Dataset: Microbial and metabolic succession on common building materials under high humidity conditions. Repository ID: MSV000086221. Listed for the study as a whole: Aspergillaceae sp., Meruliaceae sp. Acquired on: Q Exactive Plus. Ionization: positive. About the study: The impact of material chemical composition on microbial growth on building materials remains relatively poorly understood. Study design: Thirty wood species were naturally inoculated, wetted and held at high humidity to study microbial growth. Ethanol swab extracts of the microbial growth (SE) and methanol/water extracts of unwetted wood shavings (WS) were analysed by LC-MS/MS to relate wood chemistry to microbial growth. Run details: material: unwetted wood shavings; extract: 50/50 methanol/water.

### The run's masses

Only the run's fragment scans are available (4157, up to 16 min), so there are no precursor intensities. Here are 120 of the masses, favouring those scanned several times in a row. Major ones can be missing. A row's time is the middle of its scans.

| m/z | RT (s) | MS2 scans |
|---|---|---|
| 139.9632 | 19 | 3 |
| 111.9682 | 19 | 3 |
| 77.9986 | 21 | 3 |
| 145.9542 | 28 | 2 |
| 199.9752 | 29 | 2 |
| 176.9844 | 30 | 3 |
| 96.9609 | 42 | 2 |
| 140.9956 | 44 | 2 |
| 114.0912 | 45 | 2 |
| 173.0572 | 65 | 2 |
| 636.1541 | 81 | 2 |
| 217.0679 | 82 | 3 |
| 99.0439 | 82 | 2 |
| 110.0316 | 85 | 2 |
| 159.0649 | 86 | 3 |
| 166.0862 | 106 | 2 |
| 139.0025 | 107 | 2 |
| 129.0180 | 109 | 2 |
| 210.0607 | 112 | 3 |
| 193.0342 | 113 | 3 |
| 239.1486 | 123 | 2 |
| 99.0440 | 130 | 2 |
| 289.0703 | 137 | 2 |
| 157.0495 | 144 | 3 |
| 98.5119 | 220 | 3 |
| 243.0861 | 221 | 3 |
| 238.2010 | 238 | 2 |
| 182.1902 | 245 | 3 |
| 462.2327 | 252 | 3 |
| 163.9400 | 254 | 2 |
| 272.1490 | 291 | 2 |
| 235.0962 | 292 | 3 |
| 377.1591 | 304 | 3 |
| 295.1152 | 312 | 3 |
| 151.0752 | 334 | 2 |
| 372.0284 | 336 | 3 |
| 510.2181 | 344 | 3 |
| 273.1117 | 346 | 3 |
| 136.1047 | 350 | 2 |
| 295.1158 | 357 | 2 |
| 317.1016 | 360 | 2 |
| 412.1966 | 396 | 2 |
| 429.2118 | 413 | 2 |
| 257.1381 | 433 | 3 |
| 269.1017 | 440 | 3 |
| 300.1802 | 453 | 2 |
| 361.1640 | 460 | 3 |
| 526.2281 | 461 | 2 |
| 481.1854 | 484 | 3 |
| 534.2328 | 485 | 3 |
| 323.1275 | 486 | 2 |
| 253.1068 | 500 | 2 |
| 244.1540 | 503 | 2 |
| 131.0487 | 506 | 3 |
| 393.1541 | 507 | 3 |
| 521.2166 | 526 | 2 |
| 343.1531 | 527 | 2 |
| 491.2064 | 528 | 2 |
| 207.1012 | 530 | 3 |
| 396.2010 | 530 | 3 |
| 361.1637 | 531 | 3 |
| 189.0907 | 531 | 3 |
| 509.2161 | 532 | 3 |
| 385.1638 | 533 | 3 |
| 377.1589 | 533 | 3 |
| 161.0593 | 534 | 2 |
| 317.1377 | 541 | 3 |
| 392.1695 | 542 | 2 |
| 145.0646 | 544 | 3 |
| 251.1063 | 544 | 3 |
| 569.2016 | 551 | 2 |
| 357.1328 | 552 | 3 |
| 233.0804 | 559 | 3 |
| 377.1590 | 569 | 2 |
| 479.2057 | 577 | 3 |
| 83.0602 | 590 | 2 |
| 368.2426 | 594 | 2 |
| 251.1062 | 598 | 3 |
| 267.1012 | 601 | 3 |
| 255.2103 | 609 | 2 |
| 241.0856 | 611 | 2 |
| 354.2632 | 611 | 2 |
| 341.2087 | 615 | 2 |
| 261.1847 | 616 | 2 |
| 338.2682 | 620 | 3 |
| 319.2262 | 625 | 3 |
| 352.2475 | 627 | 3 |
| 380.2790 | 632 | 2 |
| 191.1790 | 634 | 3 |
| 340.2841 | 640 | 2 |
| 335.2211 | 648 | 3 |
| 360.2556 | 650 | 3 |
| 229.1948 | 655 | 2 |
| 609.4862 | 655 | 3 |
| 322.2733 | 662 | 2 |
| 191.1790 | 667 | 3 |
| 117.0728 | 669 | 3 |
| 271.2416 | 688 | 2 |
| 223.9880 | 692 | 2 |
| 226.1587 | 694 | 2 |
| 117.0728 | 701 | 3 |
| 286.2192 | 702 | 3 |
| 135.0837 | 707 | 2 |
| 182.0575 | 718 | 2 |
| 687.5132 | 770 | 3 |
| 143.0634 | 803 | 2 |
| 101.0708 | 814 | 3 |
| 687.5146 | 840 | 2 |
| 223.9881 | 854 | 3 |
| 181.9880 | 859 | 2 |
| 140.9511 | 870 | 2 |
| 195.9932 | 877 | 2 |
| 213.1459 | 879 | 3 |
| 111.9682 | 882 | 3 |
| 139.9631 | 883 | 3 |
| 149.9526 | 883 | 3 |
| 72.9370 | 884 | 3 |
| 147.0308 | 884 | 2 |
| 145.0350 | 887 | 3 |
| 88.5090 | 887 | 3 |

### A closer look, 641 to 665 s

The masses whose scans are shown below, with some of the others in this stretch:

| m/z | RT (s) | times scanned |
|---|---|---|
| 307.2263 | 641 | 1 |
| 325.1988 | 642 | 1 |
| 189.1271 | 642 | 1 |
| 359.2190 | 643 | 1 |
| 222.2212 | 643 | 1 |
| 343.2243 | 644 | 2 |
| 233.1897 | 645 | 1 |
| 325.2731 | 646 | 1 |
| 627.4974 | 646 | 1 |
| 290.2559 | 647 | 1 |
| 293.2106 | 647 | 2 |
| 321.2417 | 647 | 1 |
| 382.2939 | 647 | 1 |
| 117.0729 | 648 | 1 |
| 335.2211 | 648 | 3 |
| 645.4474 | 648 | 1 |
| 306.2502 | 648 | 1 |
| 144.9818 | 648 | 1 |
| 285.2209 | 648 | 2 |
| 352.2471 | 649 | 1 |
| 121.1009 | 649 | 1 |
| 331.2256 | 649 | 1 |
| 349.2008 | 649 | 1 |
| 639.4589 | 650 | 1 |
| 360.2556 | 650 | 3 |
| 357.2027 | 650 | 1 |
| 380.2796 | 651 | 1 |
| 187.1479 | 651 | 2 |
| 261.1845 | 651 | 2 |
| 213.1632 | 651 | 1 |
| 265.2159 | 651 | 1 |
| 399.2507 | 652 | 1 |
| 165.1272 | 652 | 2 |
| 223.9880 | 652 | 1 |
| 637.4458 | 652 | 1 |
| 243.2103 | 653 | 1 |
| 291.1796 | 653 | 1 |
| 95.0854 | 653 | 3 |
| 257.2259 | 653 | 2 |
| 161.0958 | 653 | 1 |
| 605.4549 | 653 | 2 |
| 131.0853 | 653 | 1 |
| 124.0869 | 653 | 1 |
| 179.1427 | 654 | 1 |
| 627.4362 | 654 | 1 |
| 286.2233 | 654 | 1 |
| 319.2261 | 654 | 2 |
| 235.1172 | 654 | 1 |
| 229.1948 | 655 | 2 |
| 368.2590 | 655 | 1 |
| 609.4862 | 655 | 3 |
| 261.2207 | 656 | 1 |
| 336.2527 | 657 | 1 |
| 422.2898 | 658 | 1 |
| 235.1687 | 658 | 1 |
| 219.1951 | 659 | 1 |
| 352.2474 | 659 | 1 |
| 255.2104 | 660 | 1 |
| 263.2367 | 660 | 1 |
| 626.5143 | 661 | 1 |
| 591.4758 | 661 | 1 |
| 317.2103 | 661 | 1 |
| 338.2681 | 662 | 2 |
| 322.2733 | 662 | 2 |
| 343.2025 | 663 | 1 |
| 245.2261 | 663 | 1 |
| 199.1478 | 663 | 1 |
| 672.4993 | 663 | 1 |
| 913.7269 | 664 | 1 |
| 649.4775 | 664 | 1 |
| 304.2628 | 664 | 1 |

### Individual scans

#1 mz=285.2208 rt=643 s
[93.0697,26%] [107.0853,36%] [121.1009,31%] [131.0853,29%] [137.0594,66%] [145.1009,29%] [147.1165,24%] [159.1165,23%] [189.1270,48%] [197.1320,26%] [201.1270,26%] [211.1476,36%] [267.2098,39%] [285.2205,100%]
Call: Ion formula C20H29O+; adduct and structure open. Confidence 1.00.
Assigned peaks:
- 93.0697 = C7H9+
- 107.0853 = C8H11+
- 121.1009 = C9H13+
- 131.0853 = C10H11+
- 145.1009 = C11H13+
- 147.1165 = C11H15+
- 159.1165 = C12H15+
- 189.1270 = C13H17O+
- 197.1320 = C15H17+
- 201.1270 = C14H17O+
- 211.1476 = C16H19+
- 267.2098 = C20H27+
- 285.2205 = C20H29O+ precursor

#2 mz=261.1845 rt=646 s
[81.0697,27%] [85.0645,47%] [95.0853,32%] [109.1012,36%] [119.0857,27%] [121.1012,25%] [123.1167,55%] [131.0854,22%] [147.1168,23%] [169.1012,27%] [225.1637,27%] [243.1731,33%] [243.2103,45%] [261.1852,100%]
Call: Ion formula C17H25O2+; adduct and structure open. Confidence 0.99.
Assigned peaks:
- 81.0697 = C6H9+
- 85.0645 = C5H9O+
- 95.0853 = C7H11+
- 109.1012 = C8H13+
- 119.0857 = C9H11+
- 121.1012 = C9H13+
- 123.1167 = C9H15+
- 131.0854 = C10H11+
- 147.1168 = C11H15+
- 225.1637 = C17H21+
- 243.1731 = C17H23O+
- 261.1852 = C17H25O2+ precursor

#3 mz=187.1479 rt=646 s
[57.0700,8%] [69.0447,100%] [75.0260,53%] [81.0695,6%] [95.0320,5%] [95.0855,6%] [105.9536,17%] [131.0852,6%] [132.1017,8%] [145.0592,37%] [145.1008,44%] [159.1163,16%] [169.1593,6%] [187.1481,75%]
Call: Ion formula C14H19+; adduct and structure open. Possibly formed in the source. Some main peaks are unassigned, so the spectrum may be mixed.

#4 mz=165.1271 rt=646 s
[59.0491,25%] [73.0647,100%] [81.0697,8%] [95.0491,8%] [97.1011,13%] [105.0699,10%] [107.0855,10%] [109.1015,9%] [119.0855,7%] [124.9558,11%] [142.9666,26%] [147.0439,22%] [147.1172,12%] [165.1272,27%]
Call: Ion formula C11H17O+; adduct and structure open. Confidence 1.00.
Assigned peaks:
- 59.0491 = C3H7O+
- 73.0647 = C4H9O+
- 81.0697 = C6H9+
- 95.0491 = C6H7O+
- 97.1011 = C7H13+
- 105.0699 = C8H9+
- 107.0855 = C8H11+
- 109.1015 = C8H13+
- 119.0855 = C9H11+
- 147.1172 = C11H15+
- 165.1272 = C11H17O+ precursor

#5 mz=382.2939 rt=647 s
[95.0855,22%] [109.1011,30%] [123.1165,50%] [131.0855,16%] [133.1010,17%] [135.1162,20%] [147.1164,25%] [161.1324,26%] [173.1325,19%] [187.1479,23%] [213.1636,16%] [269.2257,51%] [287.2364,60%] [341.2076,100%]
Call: Best ion formula, uncertain: C22H40NO4+. Confidence 0.61.
Assigned peaks:
- 95.0855 = C7H11+
- 109.1011 = C8H13+
- 123.1165 = C9H15+
- 131.0855 = C10H11+
- 133.1010 = C10H13+
- 135.1162 = C10H15+
- 147.1164 = C11H15+
- 161.1324 = C12H17+
- 173.1325 = C13H17+
- 187.1479 = C14H19+
- 269.2257 = C20H29+
- 287.2364 = C20H31O+

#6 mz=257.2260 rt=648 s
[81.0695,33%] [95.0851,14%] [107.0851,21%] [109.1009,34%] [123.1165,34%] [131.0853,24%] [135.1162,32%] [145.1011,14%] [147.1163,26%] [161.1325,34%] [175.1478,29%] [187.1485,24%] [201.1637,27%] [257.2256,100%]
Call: Ion formula C19H29+; adduct and structure open. Confidence 1.00.
Assigned peaks:
- 81.0695 = C6H9+
- 95.0851 = C7H11+
- 107.0851 = C8H11+
- 109.1009 = C8H13+
- 123.1165 = C9H15+
- 131.0853 = C10H11+
- 135.1162 = C10H15+
- 145.1011 = C11H13+
- 147.1163 = C11H15+
- 161.1325 = C12H17+
- 175.1478 = C13H19+
- 187.1485 = C14H19+
- 201.1637 = C15H21+
- 257.2256 = C19H29+ precursor

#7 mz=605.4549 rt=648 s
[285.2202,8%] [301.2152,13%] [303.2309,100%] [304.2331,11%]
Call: Ion formula C40H61O4+; adduct and structure open. Confidence 0.97.
Assigned peaks:
- 285.2202 = C20H29O+
- 301.2152 = C20H29O2+
- 303.2309 = C20H31O2+

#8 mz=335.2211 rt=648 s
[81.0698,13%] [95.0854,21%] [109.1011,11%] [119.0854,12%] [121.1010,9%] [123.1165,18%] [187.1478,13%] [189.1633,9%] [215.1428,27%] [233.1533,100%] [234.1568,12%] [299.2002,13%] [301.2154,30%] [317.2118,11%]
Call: Ion formula C20H31O4+; adduct and structure open. Confidence 1.00.
Assigned peaks:
- 81.0698 = C6H9+
- 95.0854 = C7H11+
- 109.1011 = C8H13+
- 119.0854 = C9H11+
- 121.1010 = C9H13+
- 123.1165 = C9H15+
- 187.1478 = C14H19+
- 189.1633 = C14H21+
- 215.1428 = C15H19O+
- 233.1533 = C15H21O2+
- 299.2002 = C20H27O2+
- 317.2118 = C20H29O3+

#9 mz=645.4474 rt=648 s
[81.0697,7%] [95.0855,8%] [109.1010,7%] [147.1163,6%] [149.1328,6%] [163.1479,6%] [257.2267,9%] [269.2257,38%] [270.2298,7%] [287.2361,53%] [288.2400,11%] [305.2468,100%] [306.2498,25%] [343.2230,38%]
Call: Fragments with one fitting formula: 163.1479 C12H19+, 149.1328 C11H17+, 147.1163 C11H15+, 109.1010 C8H13+, 95.0855 C7H11+, 81.0697 C6H9+. Ranked ion formulas (unconfirmed): C37H61N2O7+, score 0.16. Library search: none.

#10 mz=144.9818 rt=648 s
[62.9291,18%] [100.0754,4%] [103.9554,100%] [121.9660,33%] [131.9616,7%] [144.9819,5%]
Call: Reads as inorganic or metal-containing ion. Confidence 0.80.

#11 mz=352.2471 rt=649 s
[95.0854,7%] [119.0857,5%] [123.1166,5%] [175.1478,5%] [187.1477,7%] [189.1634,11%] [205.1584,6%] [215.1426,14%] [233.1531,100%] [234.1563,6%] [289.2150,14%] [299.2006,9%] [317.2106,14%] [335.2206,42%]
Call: Ion C20H34NO4+, likely [M+NH4]+ of C20H30O4; structure open. Confidence 0.99.
Assigned peaks:
- 95.0854 = C7H11+
- 119.0857 = C9H11+
- 123.1166 = C9H15+
- 175.1478 = C13H19+
- 187.1477 = C14H19+
- 189.1634 = C14H21+
- 205.1584 = C14H21O+
- 233.1531 = C15H21O2+
- 289.2150 = C19H29O2+
- 299.2006 = C20H27O2+
- 317.2106 = C20H29O3+
- 335.2206 = C20H31O4+

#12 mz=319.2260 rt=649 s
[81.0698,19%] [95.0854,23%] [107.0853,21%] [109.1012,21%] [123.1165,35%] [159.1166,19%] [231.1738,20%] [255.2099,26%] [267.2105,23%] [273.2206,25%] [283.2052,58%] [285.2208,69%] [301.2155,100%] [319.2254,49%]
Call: Ion formula C20H31O3+; adduct and structure open. Confidence 1.00.
Assigned peaks:
- 81.0698 = C6H9+
- 95.0854 = C7H11+
- 107.0853 = C8H11+
- 109.1012 = C8H13+
- 123.1165 = C9H15+
- 159.1166 = C12H15+
- 231.1738 = C16H23O+
- 255.2099 = C19H27+
- 273.2206 = C19H29O+
- 283.2052 = C20H27O+
- 301.2155 = C20H29O2+
- 319.2254 = C20H31O3+ precursor

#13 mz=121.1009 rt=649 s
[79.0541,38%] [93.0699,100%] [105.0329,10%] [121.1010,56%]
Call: Ion formula C9H13+; adduct and structure open. Possibly formed in the source. Confidence 0.99.
Assigned peaks:
- 79.0541 = C6H7+
- 93.0699 = C7H9+
- 121.1010 = C9H13+ precursor

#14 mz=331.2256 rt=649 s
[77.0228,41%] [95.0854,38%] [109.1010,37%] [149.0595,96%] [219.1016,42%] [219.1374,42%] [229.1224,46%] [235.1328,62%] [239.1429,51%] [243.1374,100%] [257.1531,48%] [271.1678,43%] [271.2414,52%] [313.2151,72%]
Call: Ion formula C21H31O3+; adduct and structure open. Confidence 0.96.
Assigned peaks:
- 77.0228 = C2H5O3+
- 95.0854 = C7H11+
- 109.1010 = C8H13+
- 149.0595 = C9H9O2+
- 219.1016 = C13H15O3+
- 219.1374 = C14H19O2+
- 229.1224 = C15H17O2+
- 235.1328 = C14H19O3+
- 243.1374 = C16H19O2+
- 257.1531 = C17H21O2+
- 313.2151 = C21H29O2+

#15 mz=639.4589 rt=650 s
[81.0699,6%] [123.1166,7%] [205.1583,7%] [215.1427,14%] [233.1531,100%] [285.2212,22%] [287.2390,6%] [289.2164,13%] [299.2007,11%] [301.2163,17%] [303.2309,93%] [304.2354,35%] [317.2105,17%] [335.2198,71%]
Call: Fragments with one fitting formula: 123.1166 C9H15+, 81.0699 C6H9+. Formula: undetermined. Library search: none.

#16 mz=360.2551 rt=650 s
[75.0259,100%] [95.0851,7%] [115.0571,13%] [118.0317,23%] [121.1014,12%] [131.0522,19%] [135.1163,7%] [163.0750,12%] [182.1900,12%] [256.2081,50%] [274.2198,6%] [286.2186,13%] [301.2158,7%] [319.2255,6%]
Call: Fragments with one fitting formula: 135.1163 C10H15+, 121.1014 C9H13+, 95.0851 C7H11+. Ranked ion formulas (unconfirmed): C19H38NO3S+, score 0.45. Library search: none.

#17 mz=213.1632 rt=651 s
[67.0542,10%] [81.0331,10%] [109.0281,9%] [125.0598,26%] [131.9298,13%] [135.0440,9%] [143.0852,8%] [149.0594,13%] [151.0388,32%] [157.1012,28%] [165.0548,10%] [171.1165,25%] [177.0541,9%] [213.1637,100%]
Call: Best ion formula, uncertain: C16H21+. This spectrum alone may not be enough to confirm it.

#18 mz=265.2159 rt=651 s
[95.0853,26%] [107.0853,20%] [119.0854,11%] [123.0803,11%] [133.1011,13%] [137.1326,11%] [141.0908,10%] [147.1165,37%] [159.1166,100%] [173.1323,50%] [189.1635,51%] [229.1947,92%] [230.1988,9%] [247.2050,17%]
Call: Ion C17H29O2+, likely [M+H]+ of C17H28O2; structure open. Confidence 0.87.
Assigned peaks:
- 95.0853 = C7H11+
- 107.0853 = C8H11+
- 119.0854 = C9H11+
- 123.0803 = C8H11O+
- 133.1011 = C10H13+
- 137.1326 = C10H17+
- 141.0908 = C8H13O2+
- 147.1165 = C11H15+
- 189.1635 = C14H21+
- 229.1947 = C17H25+
- 247.2050 = C17H27O+

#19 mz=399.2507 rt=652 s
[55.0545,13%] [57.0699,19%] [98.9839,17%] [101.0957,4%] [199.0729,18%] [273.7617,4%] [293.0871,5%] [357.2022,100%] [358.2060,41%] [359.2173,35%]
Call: Best structure, with high confidence: Tri(butoxyethyl)phosphate, CCCCOCCOP(=O)(OCCOCCCC)OCCOCCCC (C18H39O7P, [M+H]+). Confidence 0.96. Class: Organic phosphoric acids and derivatives.
Assigned peaks:
- 55.0545 = C4H7+
- 57.0699 = C4H9+ (*CCCC)
- 98.9839 = H4O4P+
- 101.0957 = C6H13O+ (*CCOCCCC)
- 199.0729 = C6H16O5P+
- 357.2022 = C15H34O7P+
Candidates for C18H39O7P [M+H]+, with the chance of each:
- Tri(butoxyethyl)phosphate, CCCCOCCOP(=O)(OCCOCCCC)OCCOCCCC 96%
- other 4%

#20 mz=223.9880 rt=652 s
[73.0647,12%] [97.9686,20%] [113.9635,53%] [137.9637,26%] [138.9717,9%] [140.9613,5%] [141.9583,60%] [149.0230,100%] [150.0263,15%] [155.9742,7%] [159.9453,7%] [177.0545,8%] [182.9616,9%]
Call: Reads as inorganic or metal-containing ion. Confidence 0.80.

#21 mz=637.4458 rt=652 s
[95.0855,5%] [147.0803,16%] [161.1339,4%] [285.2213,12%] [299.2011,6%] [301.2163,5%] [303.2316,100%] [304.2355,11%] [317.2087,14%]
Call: Ion formula C40H61O6+; adduct and structure open. Confidence 0.96.
Assigned peaks:
- 95.0855 = C7H11+
- 147.0803 = C10H11O+
- 285.2213 = C20H29O+
- 299.2011 = C20H27O2+
- 301.2163 = C20H29O2+
- 303.2316 = C20H31O2+

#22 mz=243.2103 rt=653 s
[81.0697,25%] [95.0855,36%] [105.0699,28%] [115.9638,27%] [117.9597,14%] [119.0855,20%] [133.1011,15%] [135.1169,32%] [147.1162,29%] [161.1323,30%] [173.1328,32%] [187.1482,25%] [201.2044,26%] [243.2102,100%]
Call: Ion formula C18H27+; adduct and structure open. Confidence 1.00.
Assigned peaks:
- 81.0697 = C6H9+
- 95.0855 = C7H11+
- 105.0699 = C8H9+
- 119.0855 = C9H11+
- 133.1011 = C10H13+
- 135.1169 = C10H15+
- 147.1162 = C11H15+
- 161.1323 = C12H17+
- 173.1328 = C13H17+
- 187.1482 = C14H19+
- 243.2102 = C18H27+ precursor

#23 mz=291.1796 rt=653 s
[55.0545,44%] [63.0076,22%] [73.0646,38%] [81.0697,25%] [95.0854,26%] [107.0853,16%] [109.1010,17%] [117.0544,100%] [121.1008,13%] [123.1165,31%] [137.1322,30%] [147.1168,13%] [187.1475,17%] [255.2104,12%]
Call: Best ion formula, uncertain: C14H27O6+. Confidence 0.84.
Assigned peaks:
- 55.0545 = C4H7+
- 63.0076 = CH3O3+
- 73.0646 = C4H9O+
- 81.0697 = C6H9+
- 95.0854 = C7H11+
- 107.0853 = C8H11+
- 109.1010 = C8H13+
- 117.0544 = C5H9O3+
- 121.1008 = C9H13+
- 123.1165 = C9H15+
- 137.1322 = C10H17+
- 147.1168 = C11H15+

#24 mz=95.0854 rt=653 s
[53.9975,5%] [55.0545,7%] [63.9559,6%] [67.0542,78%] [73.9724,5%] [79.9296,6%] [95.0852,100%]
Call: Ion formula C7H11+; adduct and structure open. Confidence 0.99.
Assigned peaks:
- 55.0545 = C4H7+
- 67.0542 = C5H7+
- 95.0852 = C7H11+ precursor

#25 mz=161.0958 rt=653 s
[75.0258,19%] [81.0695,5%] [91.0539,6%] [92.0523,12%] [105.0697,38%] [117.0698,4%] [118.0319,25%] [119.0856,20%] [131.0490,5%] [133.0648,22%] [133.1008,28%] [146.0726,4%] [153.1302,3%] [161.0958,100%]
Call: Ion formula C11H13O+; adduct and structure open. Confidence 0.99.
Assigned peaks:
- 81.0695 = C6H9+
- 91.0539 = C7H7+
- 105.0697 = C8H9+
- 117.0698 = C9H9+
- 119.0856 = C9H11+
- 131.0490 = C9H7O+
- 133.0648 = C9H9O+
- 133.1008 = C10H13+
- 146.0726 = C10H10O+•
- 161.0958 = C11H13O+ precursor
Candidates for C11H14O2 [M+H-H2O]+, with the chance of each:
- 2-Ethoxy-5-(1-propenyl)phenol, CC=Cc1ccc(OCC)c(O)c1 9%
- Ethyl 3-phenylpropionate, CCOC(=O)CCc1ccccc1 4%
- 4-ethoxy-2,3-dihydro-1H-inden-1-ol, CCOc1cccc2c1CCC2O 4%
- other 83%

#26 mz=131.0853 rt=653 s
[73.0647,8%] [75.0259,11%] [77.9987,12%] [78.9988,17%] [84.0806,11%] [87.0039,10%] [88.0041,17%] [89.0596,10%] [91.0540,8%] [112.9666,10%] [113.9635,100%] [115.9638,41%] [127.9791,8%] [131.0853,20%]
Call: Fragments with one fitting formula: 91.0540 C7H7+. Formula: undetermined. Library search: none.

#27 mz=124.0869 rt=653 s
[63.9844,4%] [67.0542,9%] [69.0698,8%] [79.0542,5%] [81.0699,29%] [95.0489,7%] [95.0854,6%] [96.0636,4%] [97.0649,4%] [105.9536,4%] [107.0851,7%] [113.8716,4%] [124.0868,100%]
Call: Ion C6H10N3+, likely [M+H]+ of C6H9N3; structure open.

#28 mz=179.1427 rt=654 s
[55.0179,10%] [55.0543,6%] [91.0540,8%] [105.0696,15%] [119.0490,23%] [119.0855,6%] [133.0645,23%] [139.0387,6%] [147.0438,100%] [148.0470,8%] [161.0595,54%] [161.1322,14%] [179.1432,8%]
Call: Best ion formula, uncertain: C12H19O+. Some main peaks are unassigned, so the spectrum may be mixed.

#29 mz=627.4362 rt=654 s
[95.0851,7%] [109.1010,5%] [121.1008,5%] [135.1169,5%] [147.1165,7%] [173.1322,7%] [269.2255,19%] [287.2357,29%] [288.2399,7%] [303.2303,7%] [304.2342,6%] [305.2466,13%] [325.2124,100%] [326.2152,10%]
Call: Best ion formula, uncertain: C40H60NaO4+. This ion alone may not settle the call. Confidence 0.56.
Assigned peaks:
- 95.0851 = C7H11+
- 109.1010 = C8H13+
- 121.1008 = C9H13+
- 135.1169 = C10H15+
- 147.1165 = C11H15+
- 173.1322 = C13H17+
- 269.2255 = C20H29+
- 287.2357 = C20H31O+
- 303.2303 = C20H31O2+
- 305.2466 = C20H33O2+
- 325.2124 = C20H30NaO2+

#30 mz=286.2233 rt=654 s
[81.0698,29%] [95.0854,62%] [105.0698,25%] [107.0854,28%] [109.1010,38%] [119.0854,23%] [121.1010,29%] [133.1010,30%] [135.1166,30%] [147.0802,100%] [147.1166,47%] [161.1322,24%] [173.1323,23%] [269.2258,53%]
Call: Fragments with one fitting formula: 161.1322 C12H17+, 147.1166 C11H15+, 135.1166 C10H15+, 133.1010 C10H13+, 121.1010 C9H13+, 119.0854 C9H11+, 109.1010 C8H13+, 107.0854 C8H11+, 105.0698 C8H9+, 95.0854 C7H11+, 81.0698 C6H9+. Formula: undetermined. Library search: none.

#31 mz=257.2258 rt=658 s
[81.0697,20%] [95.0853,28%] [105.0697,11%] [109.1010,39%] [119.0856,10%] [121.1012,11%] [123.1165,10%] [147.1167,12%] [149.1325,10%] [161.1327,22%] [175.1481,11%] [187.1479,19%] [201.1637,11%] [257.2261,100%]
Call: Ion formula C19H29+; adduct and structure open. Confidence 1.00.
Assigned peaks:
- 81.0697 = C6H9+
- 95.0853 = C7H11+
- 105.0697 = C8H9+
- 109.1010 = C8H13+
- 119.0856 = C9H11+
- 121.1012 = C9H13+
- 123.1165 = C9H15+
- 147.1167 = C11H15+
- 149.1325 = C11H17+
- 161.1327 = C12H17+
- 175.1481 = C13H19+
- 187.1479 = C14H19+
- 201.1637 = C15H21+
- 257.2261 = C19H29+ precursor
Candidates, with the chance of each:
- Androstane-3,17-diol, CC12CCC3C(CCC4CC(O)CCC43C)C1CCC2O as [M+H-2H2O]+ 16%
- CC12CCCC1C1CC=C3CC(O)CCC3(C)C1CC2 as [M+H-H2O]+ 9%
- CC12CCCC=C1CCC1C2CCC2(C)C(O)CCC12 as [M+H-H2O]+ 9%
- other 66%

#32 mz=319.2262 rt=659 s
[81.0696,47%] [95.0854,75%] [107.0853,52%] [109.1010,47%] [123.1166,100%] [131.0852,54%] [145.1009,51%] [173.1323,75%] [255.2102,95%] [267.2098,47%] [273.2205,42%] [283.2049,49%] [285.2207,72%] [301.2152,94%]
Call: Ion formula C20H31O3+; adduct and structure open. Confidence 1.00.
Assigned peaks:
- 81.0696 = C6H9+
- 95.0854 = C7H11+
- 107.0853 = C8H11+
- 109.1010 = C8H13+
- 123.1166 = C9H15+
- 131.0852 = C10H11+
- 145.1009 = C11H13+
- 173.1323 = C13H17+
- 255.2102 = C19H27+
- 273.2205 = C19H29O+
- 283.2049 = C20H27O+
- 301.2152 = C20H29O2+

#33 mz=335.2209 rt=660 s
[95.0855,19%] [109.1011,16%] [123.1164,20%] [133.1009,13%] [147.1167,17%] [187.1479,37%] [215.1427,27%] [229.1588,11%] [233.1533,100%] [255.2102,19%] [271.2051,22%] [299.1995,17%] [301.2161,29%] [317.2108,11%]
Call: Appears at about the same time as scan 11, and together they fit one molecule, C20H30O4, as [M+NH4]+ there and [M+H]+ here. So this ion is probably C20H31O4+.
Assigned peaks:
- 95.0855 = C7H11+
- 109.1011 = C8H13+
- 123.1164 = C9H15+
- 133.1009 = C10H13+
- 147.1167 = C11H15+
- 187.1479 = C14H19+
- 215.1427 = C15H19O+
- 229.1588 = C16H21O+
- 233.1533 = C15H21O2+
- 255.2102 = C19H27+
- 271.2051 = C19H27O+
- 299.1995 = C20H27O2+
- 317.2108 = C20H29O3+

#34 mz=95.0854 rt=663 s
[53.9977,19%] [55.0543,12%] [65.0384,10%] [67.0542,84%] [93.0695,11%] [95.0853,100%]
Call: Ion formula C7H11+; adduct and structure open. Confidence 0.99.
Assigned peaks:
- 55.0543 = C4H7+
- 65.0384 = C5H5+
- 67.0542 = C5H7+
- 95.0853 = C7H11+ precursor

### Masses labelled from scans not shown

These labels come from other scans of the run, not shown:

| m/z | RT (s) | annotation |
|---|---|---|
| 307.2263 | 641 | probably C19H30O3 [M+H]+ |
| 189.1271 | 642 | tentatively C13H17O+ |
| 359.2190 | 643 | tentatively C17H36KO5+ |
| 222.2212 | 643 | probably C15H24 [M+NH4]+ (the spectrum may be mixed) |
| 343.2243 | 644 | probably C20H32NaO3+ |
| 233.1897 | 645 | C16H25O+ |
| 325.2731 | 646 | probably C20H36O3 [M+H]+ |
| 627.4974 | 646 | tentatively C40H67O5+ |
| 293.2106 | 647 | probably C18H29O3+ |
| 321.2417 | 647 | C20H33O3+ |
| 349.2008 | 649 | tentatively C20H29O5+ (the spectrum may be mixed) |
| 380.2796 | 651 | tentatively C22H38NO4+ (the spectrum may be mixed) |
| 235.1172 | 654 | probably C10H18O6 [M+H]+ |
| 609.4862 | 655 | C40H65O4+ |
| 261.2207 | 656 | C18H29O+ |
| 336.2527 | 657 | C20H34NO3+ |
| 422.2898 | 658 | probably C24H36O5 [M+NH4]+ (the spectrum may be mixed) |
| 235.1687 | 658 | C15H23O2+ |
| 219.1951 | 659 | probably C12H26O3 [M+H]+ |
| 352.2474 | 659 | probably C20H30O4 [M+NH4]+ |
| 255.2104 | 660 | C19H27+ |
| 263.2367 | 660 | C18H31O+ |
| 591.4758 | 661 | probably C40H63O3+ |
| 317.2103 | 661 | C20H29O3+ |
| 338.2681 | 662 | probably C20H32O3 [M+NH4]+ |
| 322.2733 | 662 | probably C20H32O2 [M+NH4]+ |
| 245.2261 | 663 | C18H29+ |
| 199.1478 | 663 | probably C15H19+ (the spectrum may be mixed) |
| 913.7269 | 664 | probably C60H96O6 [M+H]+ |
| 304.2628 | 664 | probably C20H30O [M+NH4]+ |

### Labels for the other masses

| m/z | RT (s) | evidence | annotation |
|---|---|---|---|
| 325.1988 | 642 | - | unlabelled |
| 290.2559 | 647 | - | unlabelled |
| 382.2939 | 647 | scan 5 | tentatively C22H40NO4+ |
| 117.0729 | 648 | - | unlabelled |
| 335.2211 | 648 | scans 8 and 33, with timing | probably [M+H]+ of the molecule that gives 352.2471 (C20H30O4) |
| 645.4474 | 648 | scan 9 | unlabelled |
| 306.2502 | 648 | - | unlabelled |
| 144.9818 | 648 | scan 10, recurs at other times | probably an inorganic or metal-containing ion (perhaps background, or a peak's tail) |
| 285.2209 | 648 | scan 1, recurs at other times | C20H29O+ (perhaps background, or a peak's tail) |
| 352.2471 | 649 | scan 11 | probably C20H30O4 [M+NH4]+ |
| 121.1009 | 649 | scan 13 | C9H13+ |
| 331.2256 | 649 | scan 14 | C21H31O3+ |
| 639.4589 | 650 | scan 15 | unlabelled |
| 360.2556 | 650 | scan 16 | unlabelled |
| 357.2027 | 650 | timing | probably [M+Na]+ of the molecule that gives 352.2471 (C20H30O4) |
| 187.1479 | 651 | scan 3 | probably C14H19+ (the spectrum may be mixed) |
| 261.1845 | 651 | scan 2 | C17H25O2+ |
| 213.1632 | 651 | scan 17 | tentatively C16H21+ |
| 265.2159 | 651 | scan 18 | probably C17H28O2 [M+H]+ |
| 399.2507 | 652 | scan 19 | Tri(butoxyethyl)phosphate, C18H39O7P [M+H]+, usually a lab contaminant |
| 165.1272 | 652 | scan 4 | C11H17O+ |
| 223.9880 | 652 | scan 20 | probably an inorganic or metal-containing ion |
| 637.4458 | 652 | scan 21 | C40H61O6+ |
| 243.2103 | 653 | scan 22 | C18H27+ |
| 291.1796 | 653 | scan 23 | tentatively C14H27O6+ |
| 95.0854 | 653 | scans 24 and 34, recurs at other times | C7H11+ (perhaps background, or a peak's tail) |
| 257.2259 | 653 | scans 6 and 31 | C19H29+ |
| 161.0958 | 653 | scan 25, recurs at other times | C11H13O+ (perhaps background, or a peak's tail) |
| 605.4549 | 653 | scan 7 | C40H61O4+ |
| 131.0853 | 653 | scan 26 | unlabelled |
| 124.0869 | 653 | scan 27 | probably C6H9N3 [M+H]+ |
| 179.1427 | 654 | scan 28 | tentatively C12H19O+ (the spectrum may be mixed) |
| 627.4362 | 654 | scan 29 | tentatively C40H60NaO4+ |
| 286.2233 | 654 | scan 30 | unlabelled |
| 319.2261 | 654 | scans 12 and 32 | C20H31O3+ |
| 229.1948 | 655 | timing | probably [M+H-2H2O]+ of the molecule that gives 265.2159 (C17H28O2) |
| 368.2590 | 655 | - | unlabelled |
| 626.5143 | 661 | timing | probably [2M+NH4]+ of the molecule that gives 322.2733 (C20H32O2) |
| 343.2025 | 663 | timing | probably [M+K]+ of the molecule that gives 322.2733 (C20H32O2) |
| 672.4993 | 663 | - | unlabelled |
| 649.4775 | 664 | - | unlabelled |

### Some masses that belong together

- At 649 s, 3 masses probably come from one molecule, C20H30O4: 352.2471 [M+NH4]+, 335.2211 [M+H]+ and 357.2027 [M+Na]+.
- At 651 s, 2 masses probably come from one molecule, C17H28O2: 265.2159 [M+H]+ and 229.1948 [M+H-2H2O]+.
- At 662 s, 3 masses probably come from one molecule, C20H32O2: 322.2733 [M+NH4]+, 343.2025 [M+K]+ and 626.5143 [2M+NH4]+.